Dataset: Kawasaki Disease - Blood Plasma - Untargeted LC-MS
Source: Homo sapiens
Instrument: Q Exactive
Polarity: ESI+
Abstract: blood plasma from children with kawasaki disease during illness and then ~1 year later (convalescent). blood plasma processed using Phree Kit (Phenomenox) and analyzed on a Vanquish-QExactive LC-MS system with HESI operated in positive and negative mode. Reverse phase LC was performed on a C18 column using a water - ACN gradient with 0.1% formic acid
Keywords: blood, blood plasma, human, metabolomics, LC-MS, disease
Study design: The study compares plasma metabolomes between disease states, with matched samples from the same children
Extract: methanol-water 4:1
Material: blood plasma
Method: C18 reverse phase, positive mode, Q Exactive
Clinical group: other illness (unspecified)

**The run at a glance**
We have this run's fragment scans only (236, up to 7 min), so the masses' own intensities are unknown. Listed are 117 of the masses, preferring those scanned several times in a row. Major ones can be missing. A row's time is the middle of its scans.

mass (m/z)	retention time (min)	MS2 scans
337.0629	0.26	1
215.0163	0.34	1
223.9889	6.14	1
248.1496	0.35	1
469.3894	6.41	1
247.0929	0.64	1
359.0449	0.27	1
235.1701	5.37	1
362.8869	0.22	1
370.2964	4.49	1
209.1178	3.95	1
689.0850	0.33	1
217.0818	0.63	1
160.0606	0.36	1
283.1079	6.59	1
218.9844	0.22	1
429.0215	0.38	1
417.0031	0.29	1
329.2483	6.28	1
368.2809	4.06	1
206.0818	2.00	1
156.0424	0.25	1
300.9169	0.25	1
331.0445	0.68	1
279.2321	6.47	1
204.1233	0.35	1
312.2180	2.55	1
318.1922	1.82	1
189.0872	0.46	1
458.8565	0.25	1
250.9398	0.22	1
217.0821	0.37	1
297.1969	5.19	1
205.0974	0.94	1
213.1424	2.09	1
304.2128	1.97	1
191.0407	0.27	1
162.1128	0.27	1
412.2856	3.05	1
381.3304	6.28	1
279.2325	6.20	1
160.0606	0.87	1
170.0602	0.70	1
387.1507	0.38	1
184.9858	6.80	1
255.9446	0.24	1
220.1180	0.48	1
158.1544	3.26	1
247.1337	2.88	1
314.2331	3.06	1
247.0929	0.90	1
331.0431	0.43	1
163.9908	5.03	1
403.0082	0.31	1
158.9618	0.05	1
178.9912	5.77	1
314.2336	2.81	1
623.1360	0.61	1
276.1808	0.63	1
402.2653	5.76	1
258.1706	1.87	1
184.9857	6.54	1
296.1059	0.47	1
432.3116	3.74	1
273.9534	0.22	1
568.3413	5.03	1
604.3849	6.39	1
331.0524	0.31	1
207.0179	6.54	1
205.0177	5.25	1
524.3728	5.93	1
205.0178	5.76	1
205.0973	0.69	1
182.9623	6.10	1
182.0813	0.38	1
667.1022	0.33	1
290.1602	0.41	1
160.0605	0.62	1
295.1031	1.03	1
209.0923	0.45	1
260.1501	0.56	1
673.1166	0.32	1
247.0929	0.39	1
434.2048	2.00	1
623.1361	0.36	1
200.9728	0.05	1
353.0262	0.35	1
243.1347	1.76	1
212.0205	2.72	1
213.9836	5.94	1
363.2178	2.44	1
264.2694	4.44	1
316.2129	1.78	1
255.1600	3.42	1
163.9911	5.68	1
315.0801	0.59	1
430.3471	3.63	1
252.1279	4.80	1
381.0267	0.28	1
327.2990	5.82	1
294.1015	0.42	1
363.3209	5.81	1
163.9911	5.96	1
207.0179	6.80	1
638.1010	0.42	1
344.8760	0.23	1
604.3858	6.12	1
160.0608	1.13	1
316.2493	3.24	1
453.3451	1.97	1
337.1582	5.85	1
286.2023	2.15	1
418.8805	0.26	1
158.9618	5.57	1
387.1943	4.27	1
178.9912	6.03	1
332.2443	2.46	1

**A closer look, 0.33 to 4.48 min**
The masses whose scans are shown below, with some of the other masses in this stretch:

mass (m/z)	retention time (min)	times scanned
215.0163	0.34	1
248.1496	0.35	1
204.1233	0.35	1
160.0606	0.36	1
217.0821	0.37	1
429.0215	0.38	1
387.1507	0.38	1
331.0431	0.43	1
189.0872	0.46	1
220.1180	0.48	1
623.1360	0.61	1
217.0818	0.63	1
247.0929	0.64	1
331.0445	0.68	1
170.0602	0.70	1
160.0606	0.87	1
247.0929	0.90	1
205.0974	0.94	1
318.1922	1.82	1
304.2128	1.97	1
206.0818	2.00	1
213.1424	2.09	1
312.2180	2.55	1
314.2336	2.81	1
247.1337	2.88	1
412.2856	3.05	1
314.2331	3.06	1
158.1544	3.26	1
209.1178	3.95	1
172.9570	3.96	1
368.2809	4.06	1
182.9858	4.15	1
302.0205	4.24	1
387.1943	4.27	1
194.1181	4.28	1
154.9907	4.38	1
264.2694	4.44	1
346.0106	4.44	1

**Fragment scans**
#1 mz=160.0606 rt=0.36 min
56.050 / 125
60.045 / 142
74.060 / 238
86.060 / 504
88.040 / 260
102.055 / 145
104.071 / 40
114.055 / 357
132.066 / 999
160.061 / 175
Composition C6H10NO4+; not identified further. Confidence 1.00. Likely class: Carboxylic acids and derivatives.
Assigned peaks: 160.061 = C6H10NO4+ (precursor); 132.066 = C5H10NO3+ (CO lost); 114.055 = C5H8NO2+ (CH2O2 lost); 104.071 = C4H10NO2+ (C2O2 lost); 102.055 = C4H8NO2+ (C2H2O2 lost); 88.040 = C3H6NO2+ (C3H4O2 lost); 86.060 = C4H8NO+ (C2H2O3 lost); 74.060 = C3H8NO+ (C3H2O3 lost); 60.045 = C2H6NO+; 56.050 = C3H6N+

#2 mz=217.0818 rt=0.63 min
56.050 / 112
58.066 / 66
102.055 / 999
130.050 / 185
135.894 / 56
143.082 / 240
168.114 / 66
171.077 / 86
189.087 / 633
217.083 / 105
C8H13N2O5+; most likely C8H12N2O5 as [M+H]+. No structure assigned. Confidence 0.80. Likely class: Carboxylic acids and derivatives.
Chance of each structure: 2-[4-(carboxymethyl)-3-oxopiperazin-1-yl]acetic acid, O=C(O)CN1CCN(CC(=O)O)C(=O)C1 as [M+H]+ (29%); Ethylenediaminetriacetic acid, O=C(O)CNCCN(CC(=O)O)CC(=O)O as [M+H-H2O]+ (18%); not listed (53%)
Assigned peaks: 217.083 = C8H13N2O5+ (precursor); 189.087 = C7H13N2O4+ (CO lost); 171.077 = C7H11N2O3+ (CH2O2 lost); 143.082 = C6H11N2O2+ (C2H2O3 lost); 130.050 = C5H8NO3+ (C3H5NO2 lost); 102.055 = C4H8NO2+; 58.066 = C3H8N+; 56.050 = C3H6N+

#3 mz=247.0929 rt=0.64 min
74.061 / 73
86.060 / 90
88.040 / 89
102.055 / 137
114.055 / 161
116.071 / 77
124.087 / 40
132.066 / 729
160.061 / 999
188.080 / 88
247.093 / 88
Composition C9H15N2O6+; not identified further. Confidence 1.00. Likely class: Carboxylic acids and derivatives.
Chance of each structure: O=C(O)CN(CO)CCN(CC(=O)O)CC(=O)O as [M+H-H2O]+ (17%); C=[N+](CCN(CC(=O)O)CC(=O)O)CC(=O)O as [M]+ (6%); not listed (77%)
Assigned peaks: 247.093 = C9H15N2O6+ (precursor); 160.061 = C6H10NO4+ (C3H5NO2 lost); 132.066 = C5H10NO3+; 116.071 = C5H10NO2+; 114.055 = C5H8NO2+; 102.055 = C4H8NO2+; 88.040 = C3H6NO2+; 86.060 = C4H8NO+; 74.061 = C3H8NO+

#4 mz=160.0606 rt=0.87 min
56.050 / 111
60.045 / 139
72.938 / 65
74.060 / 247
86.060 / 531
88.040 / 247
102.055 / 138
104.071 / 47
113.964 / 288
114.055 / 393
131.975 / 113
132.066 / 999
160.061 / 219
Composition C6H10NO4+; not identified further. Confidence 1.00. Likely class: Carboxylic acids and derivatives.
Assigned peaks: 160.061 = C6H10NO4+ (precursor); 132.066 = C5H10NO3+ (CO lost); 114.055 = C5H8NO2+ (CH2O2 lost); 104.071 = C4H10NO2+ (C2O2 lost); 102.055 = C4H8NO2+ (C2H2O2 lost); 88.040 = C3H6NO2+ (C3H4O2 lost); 86.060 = C4H8NO+ (C2H2O3 lost); 74.060 = C3H8NO+ (C3H2O3 lost); 60.045 = C2H6NO+; 56.050 = C3H6N+

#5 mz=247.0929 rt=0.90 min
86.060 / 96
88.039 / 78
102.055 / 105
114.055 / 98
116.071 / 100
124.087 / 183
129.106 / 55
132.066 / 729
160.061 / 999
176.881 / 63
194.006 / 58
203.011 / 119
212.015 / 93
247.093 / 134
Composition C9H15N2O6+; not identified further. Confidence 1.00. Likely class: Carboxylic acids and derivatives.
Chance of each structure: O=C(O)CN(CO)CCN(CC(=O)O)CC(=O)O as [M+H-H2O]+ (17%); C=[N+](CCN(CC(=O)O)CC(=O)O)CC(=O)O as [M]+ (6%); not listed (77%)
Assigned peaks: 247.093 = C9H15N2O6+ (precursor); 160.061 = C6H10NO4+ (C3H5NO2 lost); 132.066 = C5H10NO3+; 116.071 = C5H10NO2+; 114.055 = C5H8NO2+; 102.055 = C4H8NO2+; 88.039 = C3H6NO2+; 86.060 = C4H8NO+

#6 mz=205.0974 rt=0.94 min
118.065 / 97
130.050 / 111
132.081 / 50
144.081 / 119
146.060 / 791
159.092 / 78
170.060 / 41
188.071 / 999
[M+H]+ of Tryptophan (C11H12N2O2); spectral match. NC(Cc1c[nH]c2ccccc12)C(=O)O The spectrum does not separate it from O=C(O)CNCc1c[nH]c2ccccc12. Class: Organoheterocyclic compounds > Indoles and derivatives.
Assigned peaks: 188.071 = C11H10NO2+ (NH3 lost); 170.060 = C11H8NO+ (H2O + NH3 lost); 159.092 = C10H11N2+ (CH2O2 lost); 146.060 = C9H8NO+ (C2H5NO lost); 144.081 = C10H10N+ (CH3NO2 lost); 132.081 = C9H10N+ (C2H3NO2 lost); 118.065 = C8H8N+ (C3H5NO2 lost)

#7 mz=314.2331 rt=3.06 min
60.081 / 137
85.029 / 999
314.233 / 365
Composition C17H32NO4+; not identified further. Confidence 0.93. Likely class: Fatty Acyls.
Assigned peaks: 314.233 = C17H32NO4+ (precursor); 85.029 = C4H5O2+; 60.081 = C3H10N+

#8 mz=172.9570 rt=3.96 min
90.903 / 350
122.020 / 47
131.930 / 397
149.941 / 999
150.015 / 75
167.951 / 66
Reads as inorganic or metal-containing ion. Confidence 0.80.

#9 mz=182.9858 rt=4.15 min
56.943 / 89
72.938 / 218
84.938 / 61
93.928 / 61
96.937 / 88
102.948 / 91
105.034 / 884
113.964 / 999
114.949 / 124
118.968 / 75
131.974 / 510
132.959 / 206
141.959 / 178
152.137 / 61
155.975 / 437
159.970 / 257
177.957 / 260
Reads as inorganic or metal-containing ion. Confidence 0.80.

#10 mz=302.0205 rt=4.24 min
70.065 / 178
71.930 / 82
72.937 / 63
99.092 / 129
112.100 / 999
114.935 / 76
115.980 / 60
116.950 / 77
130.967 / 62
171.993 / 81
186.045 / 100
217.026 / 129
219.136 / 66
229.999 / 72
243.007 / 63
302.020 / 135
By mass alone: 99.092 C5H11N2+, 70.065 C4H8N+.

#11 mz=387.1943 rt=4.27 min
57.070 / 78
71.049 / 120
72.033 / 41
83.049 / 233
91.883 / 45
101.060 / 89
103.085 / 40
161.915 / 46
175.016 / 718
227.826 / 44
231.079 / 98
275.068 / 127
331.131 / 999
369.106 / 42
Best ion formula, uncertain: C21H27N2O5+. Confidence 0.75.
Assigned peaks: 331.131 = C17H19N2O5+ (C4H8 lost); 275.068 = C13H11N2O5+; 101.060 = C5H9O2+; 83.049 = C5H7O+; 71.049 = C4H7O+; 57.070 = C4H9+

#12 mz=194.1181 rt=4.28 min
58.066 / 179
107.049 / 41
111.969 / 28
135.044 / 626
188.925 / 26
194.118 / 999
Tentatively (4-carboxyphenyl)methyl-trimethylazanium, C[N+](C)(C)Cc1ccc(C(=O)O)cc1 (C11H16NO2, [M]+). Confidence 0.57.
Chance of each structure for C11H16NO2 [M]+: (4-carboxyphenyl)methyl-trimethylazanium, C[N+](C)(C)Cc1ccc(C(=O)O)cc1 (57%); (3-carboxyphenyl)methyl-trimethylazanium, C[N+](C)(C)Cc1cccc(C(=O)O)c1 (6%); not listed (37%)
Assigned peaks: 194.118 = C11H16NO2+ (precursor); 135.044 = C8H7O2+ (C3H9N lost); 107.049 = C7H7O+ (C4H9NO lost); 58.066 = C3H8N+

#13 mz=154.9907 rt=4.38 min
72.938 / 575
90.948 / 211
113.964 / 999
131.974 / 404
Reads as inorganic or metal-containing ion. Confidence 0.80.

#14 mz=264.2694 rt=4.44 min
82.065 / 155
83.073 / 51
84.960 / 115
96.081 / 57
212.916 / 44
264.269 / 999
C18H34N+; most likely C18H33N as [M+H]+. No structure assigned. Confidence 0.73.
Chance of each structure for C18H33N [M+H]+: 5-methyl-4-[(Z)-tridec-5-enyl]-3,4-dihydro-2H-pyrrole, CCCCCCCC=CCCCCC1CCN=C1C (7%); 5-methyl-4-tridec-7-enyl-3,4-dihydro-2H-pyrrole, CCCCCC=CCCCCCCC1CCN=C1C (4%); 1-tetradecylpyrrole, CCCCCCCCCCCCCCn1cccc1 (3%); not listed (86%)
Assigned peaks: 264.269 = C18H34N+ (precursor); 96.081 = C6H10N+; 82.065 = C5H8N+

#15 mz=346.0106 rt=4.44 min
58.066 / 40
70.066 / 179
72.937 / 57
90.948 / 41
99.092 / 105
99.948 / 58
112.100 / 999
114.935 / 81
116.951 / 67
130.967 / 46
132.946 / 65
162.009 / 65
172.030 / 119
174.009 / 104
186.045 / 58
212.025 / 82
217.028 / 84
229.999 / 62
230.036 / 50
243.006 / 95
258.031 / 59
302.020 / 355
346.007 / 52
Precursor loses CO2 to 302.020. By mass alone: 99.092 C5H11N2+, 70.066 C4H8N+.

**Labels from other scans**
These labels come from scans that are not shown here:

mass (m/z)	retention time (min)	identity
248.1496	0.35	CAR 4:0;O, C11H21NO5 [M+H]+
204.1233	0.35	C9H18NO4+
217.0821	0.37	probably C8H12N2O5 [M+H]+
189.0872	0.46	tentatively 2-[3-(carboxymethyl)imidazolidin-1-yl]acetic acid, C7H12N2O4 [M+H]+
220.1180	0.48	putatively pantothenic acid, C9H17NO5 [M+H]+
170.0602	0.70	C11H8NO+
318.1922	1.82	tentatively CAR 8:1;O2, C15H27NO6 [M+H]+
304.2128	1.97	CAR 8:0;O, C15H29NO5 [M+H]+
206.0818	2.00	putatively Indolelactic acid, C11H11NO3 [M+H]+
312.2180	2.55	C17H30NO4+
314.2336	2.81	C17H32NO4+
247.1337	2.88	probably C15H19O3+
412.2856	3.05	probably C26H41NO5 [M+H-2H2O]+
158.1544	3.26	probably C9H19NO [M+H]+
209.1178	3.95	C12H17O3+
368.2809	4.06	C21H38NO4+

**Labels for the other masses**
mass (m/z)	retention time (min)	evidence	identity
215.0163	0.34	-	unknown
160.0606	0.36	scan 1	C6H10NO4+
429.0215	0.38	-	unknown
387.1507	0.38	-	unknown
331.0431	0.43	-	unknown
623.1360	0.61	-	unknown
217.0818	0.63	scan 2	probably C8H12N2O5 [M+H]+
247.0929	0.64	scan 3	C9H15N2O6+
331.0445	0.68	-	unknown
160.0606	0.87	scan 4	C6H10NO4+
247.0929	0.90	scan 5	C9H15N2O6+
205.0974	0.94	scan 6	putatively Tryptophan or an isomer, C11H12N2O2 [M+H]+
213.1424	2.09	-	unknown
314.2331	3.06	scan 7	C17H32NO4+
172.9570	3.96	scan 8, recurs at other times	probably an inorganic or metal-containing ion (perhaps background, or a peak's tail)
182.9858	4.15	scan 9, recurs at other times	probably an inorganic or metal-containing ion (perhaps background, or a peak's tail)
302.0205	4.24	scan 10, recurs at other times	unknown (perhaps background, or a peak's tail)
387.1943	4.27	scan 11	tentatively C21H27N2O5+
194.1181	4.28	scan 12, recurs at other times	tentatively (4-carboxyphenyl)methyl-trimethylazanium, C11H16NO2 [M]+, usually a lab contaminant (perhaps background, or a peak's tail)
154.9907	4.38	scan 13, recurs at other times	probably an inorganic or metal-containing ion (perhaps background, or a peak's tail)
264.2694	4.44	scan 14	probably C18H33N [M+H]+
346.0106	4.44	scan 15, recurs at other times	unknown (perhaps background, or a peak's tail)